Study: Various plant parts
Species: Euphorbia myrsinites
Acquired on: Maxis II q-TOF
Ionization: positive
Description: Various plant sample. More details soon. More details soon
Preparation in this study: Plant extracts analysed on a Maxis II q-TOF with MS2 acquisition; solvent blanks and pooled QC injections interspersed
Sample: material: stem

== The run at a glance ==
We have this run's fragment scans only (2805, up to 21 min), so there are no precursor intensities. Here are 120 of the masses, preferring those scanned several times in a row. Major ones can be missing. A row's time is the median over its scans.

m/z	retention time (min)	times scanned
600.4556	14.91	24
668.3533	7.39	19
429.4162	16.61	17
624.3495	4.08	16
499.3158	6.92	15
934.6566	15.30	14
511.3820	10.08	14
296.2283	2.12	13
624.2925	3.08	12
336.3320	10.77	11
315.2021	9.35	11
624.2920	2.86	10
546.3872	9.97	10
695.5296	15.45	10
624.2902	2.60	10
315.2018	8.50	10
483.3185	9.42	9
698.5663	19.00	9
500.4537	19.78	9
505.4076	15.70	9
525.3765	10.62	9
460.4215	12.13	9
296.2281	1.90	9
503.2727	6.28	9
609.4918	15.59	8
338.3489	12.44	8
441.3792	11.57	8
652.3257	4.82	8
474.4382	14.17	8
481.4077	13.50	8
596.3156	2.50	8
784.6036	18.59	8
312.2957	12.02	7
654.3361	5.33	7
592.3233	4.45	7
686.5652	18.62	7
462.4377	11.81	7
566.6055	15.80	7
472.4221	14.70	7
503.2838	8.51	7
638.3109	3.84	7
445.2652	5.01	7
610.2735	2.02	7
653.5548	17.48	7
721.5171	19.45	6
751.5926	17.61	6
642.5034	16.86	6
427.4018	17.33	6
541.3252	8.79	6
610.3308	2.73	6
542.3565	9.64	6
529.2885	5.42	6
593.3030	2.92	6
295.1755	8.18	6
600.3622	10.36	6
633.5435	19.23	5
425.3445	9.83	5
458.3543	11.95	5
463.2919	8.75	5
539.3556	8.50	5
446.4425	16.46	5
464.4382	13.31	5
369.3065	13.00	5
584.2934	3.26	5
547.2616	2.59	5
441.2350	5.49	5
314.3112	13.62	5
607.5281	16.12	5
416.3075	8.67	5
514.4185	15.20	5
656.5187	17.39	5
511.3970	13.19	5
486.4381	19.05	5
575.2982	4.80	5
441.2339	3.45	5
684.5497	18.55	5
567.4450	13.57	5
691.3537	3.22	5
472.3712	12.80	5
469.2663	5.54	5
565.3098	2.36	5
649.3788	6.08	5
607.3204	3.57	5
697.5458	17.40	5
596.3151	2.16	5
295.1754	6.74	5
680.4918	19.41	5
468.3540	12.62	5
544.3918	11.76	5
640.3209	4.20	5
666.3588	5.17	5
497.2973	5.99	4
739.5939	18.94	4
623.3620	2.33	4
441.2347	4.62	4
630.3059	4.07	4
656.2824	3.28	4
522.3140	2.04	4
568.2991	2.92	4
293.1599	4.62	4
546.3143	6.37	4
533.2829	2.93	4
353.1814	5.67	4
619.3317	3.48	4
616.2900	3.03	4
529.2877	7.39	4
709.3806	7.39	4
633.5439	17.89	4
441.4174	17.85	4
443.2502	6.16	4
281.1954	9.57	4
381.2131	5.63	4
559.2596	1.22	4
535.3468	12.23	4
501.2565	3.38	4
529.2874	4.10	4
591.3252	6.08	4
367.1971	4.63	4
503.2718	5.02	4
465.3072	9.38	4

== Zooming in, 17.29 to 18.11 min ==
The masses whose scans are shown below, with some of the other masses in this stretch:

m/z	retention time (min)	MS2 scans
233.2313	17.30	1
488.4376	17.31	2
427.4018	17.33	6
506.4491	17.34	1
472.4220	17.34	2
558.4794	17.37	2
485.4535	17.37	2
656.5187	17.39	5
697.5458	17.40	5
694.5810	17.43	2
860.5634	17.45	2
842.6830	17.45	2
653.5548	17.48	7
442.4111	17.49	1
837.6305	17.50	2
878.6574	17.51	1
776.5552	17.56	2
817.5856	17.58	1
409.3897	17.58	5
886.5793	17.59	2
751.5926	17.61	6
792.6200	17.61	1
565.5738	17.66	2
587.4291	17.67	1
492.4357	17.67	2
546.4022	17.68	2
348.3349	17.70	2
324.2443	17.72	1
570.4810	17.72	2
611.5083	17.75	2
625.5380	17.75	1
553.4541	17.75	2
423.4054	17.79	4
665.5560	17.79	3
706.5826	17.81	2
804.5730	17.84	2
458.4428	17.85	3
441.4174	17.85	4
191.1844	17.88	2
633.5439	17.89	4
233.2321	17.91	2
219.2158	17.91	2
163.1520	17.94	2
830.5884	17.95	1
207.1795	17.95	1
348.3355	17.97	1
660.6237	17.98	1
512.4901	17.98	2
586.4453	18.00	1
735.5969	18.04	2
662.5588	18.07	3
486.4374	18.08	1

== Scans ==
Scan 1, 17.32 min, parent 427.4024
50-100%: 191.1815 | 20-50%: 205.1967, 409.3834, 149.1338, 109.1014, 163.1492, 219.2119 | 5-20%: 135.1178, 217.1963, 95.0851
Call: Fragments with one fitting formula: 163.1492 C12H19+, 149.1338 C11H17+, 135.1178 C10H15+. No formula scored well. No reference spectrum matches.

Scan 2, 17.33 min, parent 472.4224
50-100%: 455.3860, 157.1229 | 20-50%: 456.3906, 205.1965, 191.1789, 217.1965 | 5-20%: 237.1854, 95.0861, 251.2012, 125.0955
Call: Fragments with one fitting formula: 95.0861 C7H11+. No formula scored well. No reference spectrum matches.

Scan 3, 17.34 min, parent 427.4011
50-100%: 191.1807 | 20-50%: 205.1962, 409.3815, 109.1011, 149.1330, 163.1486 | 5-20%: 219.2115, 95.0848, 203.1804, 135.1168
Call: Fragments with one fitting formula: 163.1486 C12H19+, 149.1330 C11H17+. No formula scored well. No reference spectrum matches.

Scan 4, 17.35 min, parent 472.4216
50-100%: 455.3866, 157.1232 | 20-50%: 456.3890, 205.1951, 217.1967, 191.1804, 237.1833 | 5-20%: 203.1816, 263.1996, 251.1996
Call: Best ion formula, uncertain: C31H54NO2+.
Peaks: 455.3866 C31H51O2+ (NH3 lost); 263.1996 C17H27O2+; 251.1996 C16H27O2+; 237.1833 C15H25O2+; 217.1967 C16H25+; 205.1951 C15H25+; 191.1804 C14H23+; 157.1232 C9H17O2+

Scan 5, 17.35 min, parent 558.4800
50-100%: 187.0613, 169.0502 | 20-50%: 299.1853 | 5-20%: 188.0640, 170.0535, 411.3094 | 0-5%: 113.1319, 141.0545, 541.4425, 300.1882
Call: Best ion formula, uncertain: C34H65NNaO3+. This ion alone may not settle the call.

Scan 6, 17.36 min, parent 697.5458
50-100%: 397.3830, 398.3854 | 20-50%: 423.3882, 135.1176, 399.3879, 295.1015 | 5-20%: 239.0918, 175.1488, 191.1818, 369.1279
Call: Fragments with one fitting formula: 135.1176 C10H15+. No formula scored well. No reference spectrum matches.

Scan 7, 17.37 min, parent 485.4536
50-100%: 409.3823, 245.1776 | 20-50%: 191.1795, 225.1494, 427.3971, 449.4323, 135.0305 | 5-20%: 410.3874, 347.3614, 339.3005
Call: Mass differences fit 2 H2O to 449.4323. No formula scored well. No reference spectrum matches.

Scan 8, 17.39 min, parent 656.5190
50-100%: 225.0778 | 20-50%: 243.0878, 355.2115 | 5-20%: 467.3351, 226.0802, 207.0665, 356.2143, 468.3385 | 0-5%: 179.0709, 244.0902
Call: Best ion formula, uncertain: C37H70NO8+. Class: Carboxylic acids and derivatives.
Peaks: 467.3351 C27H47O6+; 355.2115 C19H31O6+; 243.0878 C11H15O6+; 207.0665 C11H11O4+; 179.0709 C10H11O3+

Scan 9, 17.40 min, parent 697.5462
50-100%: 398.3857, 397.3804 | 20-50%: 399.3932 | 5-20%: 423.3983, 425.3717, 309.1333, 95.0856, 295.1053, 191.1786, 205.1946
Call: No formula scored well. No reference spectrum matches.

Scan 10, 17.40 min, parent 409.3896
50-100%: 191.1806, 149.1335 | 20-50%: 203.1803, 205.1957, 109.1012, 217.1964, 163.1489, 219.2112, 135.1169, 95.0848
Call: Best ion formula, uncertain: C26H50NO2+. What was isolated is the M+1 isotope of that ion.

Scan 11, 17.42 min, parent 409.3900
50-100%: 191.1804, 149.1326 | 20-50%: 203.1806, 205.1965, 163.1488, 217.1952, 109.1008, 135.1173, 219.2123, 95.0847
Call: Best ion formula, uncertain: C26H50NO2+. What was isolated is the M+1 isotope of that ion.

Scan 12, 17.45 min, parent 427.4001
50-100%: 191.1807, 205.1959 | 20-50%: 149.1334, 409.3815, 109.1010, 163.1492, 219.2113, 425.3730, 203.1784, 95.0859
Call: Fragments with one fitting formula: 163.1492 C12H19+, 149.1334 C11H17+, 95.0859 C7H11+. No formula scored well. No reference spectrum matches.

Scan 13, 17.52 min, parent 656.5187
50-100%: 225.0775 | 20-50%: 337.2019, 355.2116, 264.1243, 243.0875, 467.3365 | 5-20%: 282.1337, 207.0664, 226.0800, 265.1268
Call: Best ion formula, uncertain: C37H70NO8+. Class: Carboxylic acids and derivatives.
Peaks: 467.3365 C27H47O6+; 355.2116 C19H31O6+; 337.2019 C19H29O5+; 282.1337 C14H20NO5+; 264.1243 C14H18NO4+; 243.0875 C11H15O6+; 207.0664 C11H11O4+

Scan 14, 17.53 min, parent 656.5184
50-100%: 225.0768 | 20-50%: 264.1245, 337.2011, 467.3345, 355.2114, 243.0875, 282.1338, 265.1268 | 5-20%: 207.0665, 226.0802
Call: Best ion formula, uncertain: C37H70NO8+. Class: Carboxylic acids and derivatives.
Peaks: 467.3345 C27H47O6+; 355.2114 C19H31O6+; 337.2011 C19H29O5+; 282.1338 C14H20NO5+; 265.1268 C11H21O7+; 264.1245 C14H18NO4+; 243.0875 C11H15O6+; 225.0768 C11H13O5+; 207.0665 C11H11O4+

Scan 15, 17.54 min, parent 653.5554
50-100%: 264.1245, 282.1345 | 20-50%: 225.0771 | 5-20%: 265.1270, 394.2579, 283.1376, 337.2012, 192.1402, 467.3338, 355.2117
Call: Best ion formula, uncertain: C39H74NO6+. What was isolated is the M+1 isotope of that ion.

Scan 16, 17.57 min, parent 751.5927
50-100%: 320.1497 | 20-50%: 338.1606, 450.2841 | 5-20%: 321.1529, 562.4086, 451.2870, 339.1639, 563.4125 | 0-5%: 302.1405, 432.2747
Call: Best ion formula, uncertain: C48H79O6+. This ion alone may not settle the call. Much of the strong signal is not assigned to this ion.

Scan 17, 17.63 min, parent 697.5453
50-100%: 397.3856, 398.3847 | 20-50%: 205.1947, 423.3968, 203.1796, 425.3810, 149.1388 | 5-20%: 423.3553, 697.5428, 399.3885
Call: Fragments with one fitting formula: 149.1388 C5H17N4O+. No formula scored well. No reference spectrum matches.

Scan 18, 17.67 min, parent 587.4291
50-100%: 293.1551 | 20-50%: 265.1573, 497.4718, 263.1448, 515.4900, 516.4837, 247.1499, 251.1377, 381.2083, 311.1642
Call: Best ion formula, uncertain: C36H59O6+.
Peaks: 311.1642 C20H23O3+; 293.1551 C20H21O2+; 265.1573 C19H21O+; 263.1448 C19H19O+; 247.1499 C19H19+

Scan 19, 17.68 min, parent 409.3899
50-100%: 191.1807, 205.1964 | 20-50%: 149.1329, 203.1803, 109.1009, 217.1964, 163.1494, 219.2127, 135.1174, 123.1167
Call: The ion at 205.1964 would be the monomer if this is a proton-bound dimer. Fragments with one fitting formula: 163.1494 C12H19+, 149.1329 C11H17+, 135.1174 C10H15+. No formula scored well. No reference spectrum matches.

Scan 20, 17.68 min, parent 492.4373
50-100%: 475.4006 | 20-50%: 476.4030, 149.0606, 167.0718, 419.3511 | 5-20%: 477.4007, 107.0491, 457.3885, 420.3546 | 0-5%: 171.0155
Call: Best ion formula, uncertain: C29H59NNaO3+. This ion alone may not settle the call.

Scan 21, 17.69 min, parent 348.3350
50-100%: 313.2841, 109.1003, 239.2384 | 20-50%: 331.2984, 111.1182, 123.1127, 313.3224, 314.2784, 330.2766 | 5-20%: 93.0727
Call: Fragments with one fitting formula: 111.1182 C8H15+. No formula scored well. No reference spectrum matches.

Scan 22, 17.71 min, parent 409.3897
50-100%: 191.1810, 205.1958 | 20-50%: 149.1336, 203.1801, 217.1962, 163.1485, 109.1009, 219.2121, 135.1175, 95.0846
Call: The ion at 205.1958 would be the monomer if this is a proton-bound dimer. Fragments with one fitting formula: 163.1485 C12H19+, 149.1336 C11H17+, 135.1175 C10H15+. No formula scored well. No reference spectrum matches.

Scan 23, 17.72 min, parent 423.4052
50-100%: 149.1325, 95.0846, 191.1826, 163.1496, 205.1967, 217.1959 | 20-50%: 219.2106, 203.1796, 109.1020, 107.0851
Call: Fragments with one fitting formula: 163.1496 C12H19+, 109.1020 C8H13+. No formula scored well. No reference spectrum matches.

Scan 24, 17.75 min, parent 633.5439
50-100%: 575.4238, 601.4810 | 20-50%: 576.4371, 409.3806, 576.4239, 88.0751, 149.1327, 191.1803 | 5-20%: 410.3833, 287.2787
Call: Fragments with one fitting formula: 149.1327 C11H17+, 88.0751 C4H10NO+. No formula scored well. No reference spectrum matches.

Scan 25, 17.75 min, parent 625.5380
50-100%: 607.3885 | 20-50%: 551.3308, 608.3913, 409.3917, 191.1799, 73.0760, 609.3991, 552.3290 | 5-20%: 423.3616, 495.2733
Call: Fragments with one fitting formula: 73.0760 C3H9N2+. No formula scored well. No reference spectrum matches.

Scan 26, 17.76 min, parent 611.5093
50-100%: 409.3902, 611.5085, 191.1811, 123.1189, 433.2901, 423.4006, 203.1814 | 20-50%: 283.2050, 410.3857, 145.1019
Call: Best ion formula, uncertain: C40H67O4+. This scan alone may not settle the call. Much of the strong signal is not assigned to this ion.

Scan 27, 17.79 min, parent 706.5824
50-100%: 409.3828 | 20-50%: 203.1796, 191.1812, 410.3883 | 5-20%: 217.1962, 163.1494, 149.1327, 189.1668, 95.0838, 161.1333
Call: Fragments with one fitting formula: 163.1494 C12H19+, 149.1327 C11H17+. No formula scored well. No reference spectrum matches.

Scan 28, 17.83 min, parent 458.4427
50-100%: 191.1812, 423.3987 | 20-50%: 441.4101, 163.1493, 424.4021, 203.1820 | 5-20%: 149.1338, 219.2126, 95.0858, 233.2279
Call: Fragments with one fitting formula: 163.1493 C12H19+, 149.1338 C11H17+, 95.0858 C7H11+. No formula scored well. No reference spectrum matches.

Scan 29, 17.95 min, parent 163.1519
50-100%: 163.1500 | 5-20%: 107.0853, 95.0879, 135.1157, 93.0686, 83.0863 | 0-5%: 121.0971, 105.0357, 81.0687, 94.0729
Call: Mass differences fit C5H8 to 95.0879. No formula scored well. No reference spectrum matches.

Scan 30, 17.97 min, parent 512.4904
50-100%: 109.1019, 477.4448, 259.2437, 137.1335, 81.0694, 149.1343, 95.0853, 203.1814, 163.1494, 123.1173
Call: Fragments with one fitting formula: 163.1494 C12H19+, 137.1335 C10H17+, 123.1173 C9H15+, 109.1019 C8H13+. No formula scored well. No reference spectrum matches.

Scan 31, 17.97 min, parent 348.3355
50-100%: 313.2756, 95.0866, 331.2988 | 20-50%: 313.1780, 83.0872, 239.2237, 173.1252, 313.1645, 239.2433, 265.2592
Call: Fragments with one fitting formula: 95.0866 C7H11+, 83.0872 C6H11+. Tentative formulas, best first: C22H42N3+ 0.10. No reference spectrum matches.

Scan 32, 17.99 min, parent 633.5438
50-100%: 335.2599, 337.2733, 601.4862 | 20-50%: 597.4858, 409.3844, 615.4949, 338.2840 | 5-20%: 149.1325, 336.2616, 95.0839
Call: Best ion formula, uncertain: C40H73O5+.
Peaks: 337.2733 C21H37O3+; 335.2599 C21H35O3+; 149.1325 C11H17+; 95.0839 C7H11+

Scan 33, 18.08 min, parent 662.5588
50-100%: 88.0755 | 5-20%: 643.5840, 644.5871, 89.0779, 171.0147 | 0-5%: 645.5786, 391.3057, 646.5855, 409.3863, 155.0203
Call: Fragments with one fitting formula: 88.0755 C4H10NO+. Tentative formulas, best first: C37H76NO8+ 0.13. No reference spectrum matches.

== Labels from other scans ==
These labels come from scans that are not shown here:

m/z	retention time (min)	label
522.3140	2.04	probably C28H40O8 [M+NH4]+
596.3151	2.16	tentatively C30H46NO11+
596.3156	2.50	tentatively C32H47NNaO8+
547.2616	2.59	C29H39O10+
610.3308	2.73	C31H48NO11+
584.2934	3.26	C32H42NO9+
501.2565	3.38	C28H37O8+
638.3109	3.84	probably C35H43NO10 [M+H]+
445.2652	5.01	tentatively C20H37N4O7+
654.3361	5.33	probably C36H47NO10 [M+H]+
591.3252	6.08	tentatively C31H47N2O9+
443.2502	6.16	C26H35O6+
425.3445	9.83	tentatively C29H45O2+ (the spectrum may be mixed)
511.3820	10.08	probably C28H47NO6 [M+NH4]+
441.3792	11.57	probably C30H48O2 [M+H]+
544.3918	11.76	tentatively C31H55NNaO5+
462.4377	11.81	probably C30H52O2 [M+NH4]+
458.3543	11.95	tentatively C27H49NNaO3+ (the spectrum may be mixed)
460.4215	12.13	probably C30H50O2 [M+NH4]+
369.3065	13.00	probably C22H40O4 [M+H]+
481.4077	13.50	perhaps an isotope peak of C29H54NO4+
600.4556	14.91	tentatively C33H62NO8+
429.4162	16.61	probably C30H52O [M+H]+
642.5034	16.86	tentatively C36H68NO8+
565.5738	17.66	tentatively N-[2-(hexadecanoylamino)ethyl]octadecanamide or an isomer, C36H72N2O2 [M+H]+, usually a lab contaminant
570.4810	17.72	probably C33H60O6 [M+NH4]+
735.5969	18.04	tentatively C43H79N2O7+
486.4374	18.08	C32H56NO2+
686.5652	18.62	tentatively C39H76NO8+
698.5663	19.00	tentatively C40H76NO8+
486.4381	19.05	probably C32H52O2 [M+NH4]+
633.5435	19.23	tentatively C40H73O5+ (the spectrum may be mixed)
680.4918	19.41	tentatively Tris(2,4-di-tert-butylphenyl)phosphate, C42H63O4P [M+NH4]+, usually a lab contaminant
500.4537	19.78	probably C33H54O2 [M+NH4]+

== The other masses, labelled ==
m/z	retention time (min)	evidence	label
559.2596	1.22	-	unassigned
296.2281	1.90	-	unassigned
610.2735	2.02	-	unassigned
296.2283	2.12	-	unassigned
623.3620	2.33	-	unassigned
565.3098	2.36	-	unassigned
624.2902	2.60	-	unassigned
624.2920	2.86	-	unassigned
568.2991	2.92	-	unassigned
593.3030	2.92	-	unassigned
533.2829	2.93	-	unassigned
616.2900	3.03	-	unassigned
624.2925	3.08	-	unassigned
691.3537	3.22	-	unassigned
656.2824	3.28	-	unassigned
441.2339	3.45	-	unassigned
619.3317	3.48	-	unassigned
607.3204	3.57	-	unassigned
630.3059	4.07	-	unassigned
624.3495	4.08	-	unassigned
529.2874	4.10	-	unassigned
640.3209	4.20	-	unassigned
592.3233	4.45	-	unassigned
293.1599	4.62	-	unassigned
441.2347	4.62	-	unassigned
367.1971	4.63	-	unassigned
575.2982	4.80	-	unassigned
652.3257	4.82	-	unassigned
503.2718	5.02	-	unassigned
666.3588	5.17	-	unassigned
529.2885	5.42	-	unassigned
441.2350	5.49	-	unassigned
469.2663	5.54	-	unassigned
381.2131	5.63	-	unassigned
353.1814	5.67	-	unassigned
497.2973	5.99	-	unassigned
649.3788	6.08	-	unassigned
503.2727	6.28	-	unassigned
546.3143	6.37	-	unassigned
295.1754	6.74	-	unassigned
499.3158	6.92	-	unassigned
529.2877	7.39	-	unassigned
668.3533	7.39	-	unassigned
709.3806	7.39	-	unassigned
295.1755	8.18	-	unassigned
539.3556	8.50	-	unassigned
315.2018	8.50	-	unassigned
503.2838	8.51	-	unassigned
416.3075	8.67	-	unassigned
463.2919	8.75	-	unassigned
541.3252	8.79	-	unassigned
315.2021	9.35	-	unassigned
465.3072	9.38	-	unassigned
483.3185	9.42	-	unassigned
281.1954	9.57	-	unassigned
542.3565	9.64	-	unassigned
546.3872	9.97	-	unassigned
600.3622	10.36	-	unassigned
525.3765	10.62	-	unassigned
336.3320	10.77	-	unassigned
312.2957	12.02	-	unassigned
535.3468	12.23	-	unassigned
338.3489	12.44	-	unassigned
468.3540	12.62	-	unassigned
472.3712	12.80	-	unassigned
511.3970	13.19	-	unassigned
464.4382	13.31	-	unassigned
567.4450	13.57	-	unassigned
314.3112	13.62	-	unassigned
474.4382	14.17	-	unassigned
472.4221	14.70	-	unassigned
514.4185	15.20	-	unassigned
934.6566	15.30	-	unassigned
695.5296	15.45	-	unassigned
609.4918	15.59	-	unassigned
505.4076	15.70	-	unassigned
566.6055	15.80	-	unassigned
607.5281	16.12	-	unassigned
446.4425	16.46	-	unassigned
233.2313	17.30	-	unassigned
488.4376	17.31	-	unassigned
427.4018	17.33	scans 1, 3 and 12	unassigned
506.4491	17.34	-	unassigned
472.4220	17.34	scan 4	tentatively C31H54NO2+
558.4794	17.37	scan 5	tentatively C34H65NNaO3+
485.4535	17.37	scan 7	unassigned
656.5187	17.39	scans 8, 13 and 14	tentatively C37H70NO8+
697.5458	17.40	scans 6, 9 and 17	unassigned
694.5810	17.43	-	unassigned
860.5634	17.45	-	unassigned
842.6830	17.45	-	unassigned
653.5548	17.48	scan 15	perhaps an isotope peak of C39H74NO6+
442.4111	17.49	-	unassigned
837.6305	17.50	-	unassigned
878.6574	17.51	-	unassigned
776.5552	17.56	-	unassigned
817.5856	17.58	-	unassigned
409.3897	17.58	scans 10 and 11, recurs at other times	perhaps an isotope peak of C26H50NO2+ (perhaps background, or a peak's tail)
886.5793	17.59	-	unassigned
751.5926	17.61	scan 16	tentatively C48H79O6+ (the spectrum may be mixed)
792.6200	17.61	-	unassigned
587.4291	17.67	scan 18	tentatively C36H59O6+
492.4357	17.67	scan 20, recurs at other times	tentatively C29H59NNaO3+ (perhaps background, or a peak's tail)
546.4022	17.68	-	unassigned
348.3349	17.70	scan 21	unassigned
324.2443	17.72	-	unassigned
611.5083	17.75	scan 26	tentatively C40H67O4+ (the spectrum may be mixed)
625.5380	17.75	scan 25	unassigned
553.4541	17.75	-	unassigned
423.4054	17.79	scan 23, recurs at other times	unassigned (perhaps background, or a peak's tail)
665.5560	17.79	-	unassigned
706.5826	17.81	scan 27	unassigned
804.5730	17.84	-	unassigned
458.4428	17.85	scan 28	unassigned
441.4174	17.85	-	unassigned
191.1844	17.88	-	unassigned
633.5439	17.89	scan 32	tentatively C40H73O5+
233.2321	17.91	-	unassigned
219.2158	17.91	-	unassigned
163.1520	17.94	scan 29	unassigned
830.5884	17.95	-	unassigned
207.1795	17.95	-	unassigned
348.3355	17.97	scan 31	unassigned
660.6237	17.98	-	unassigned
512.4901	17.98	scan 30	unassigned
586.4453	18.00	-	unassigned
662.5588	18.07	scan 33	unassigned
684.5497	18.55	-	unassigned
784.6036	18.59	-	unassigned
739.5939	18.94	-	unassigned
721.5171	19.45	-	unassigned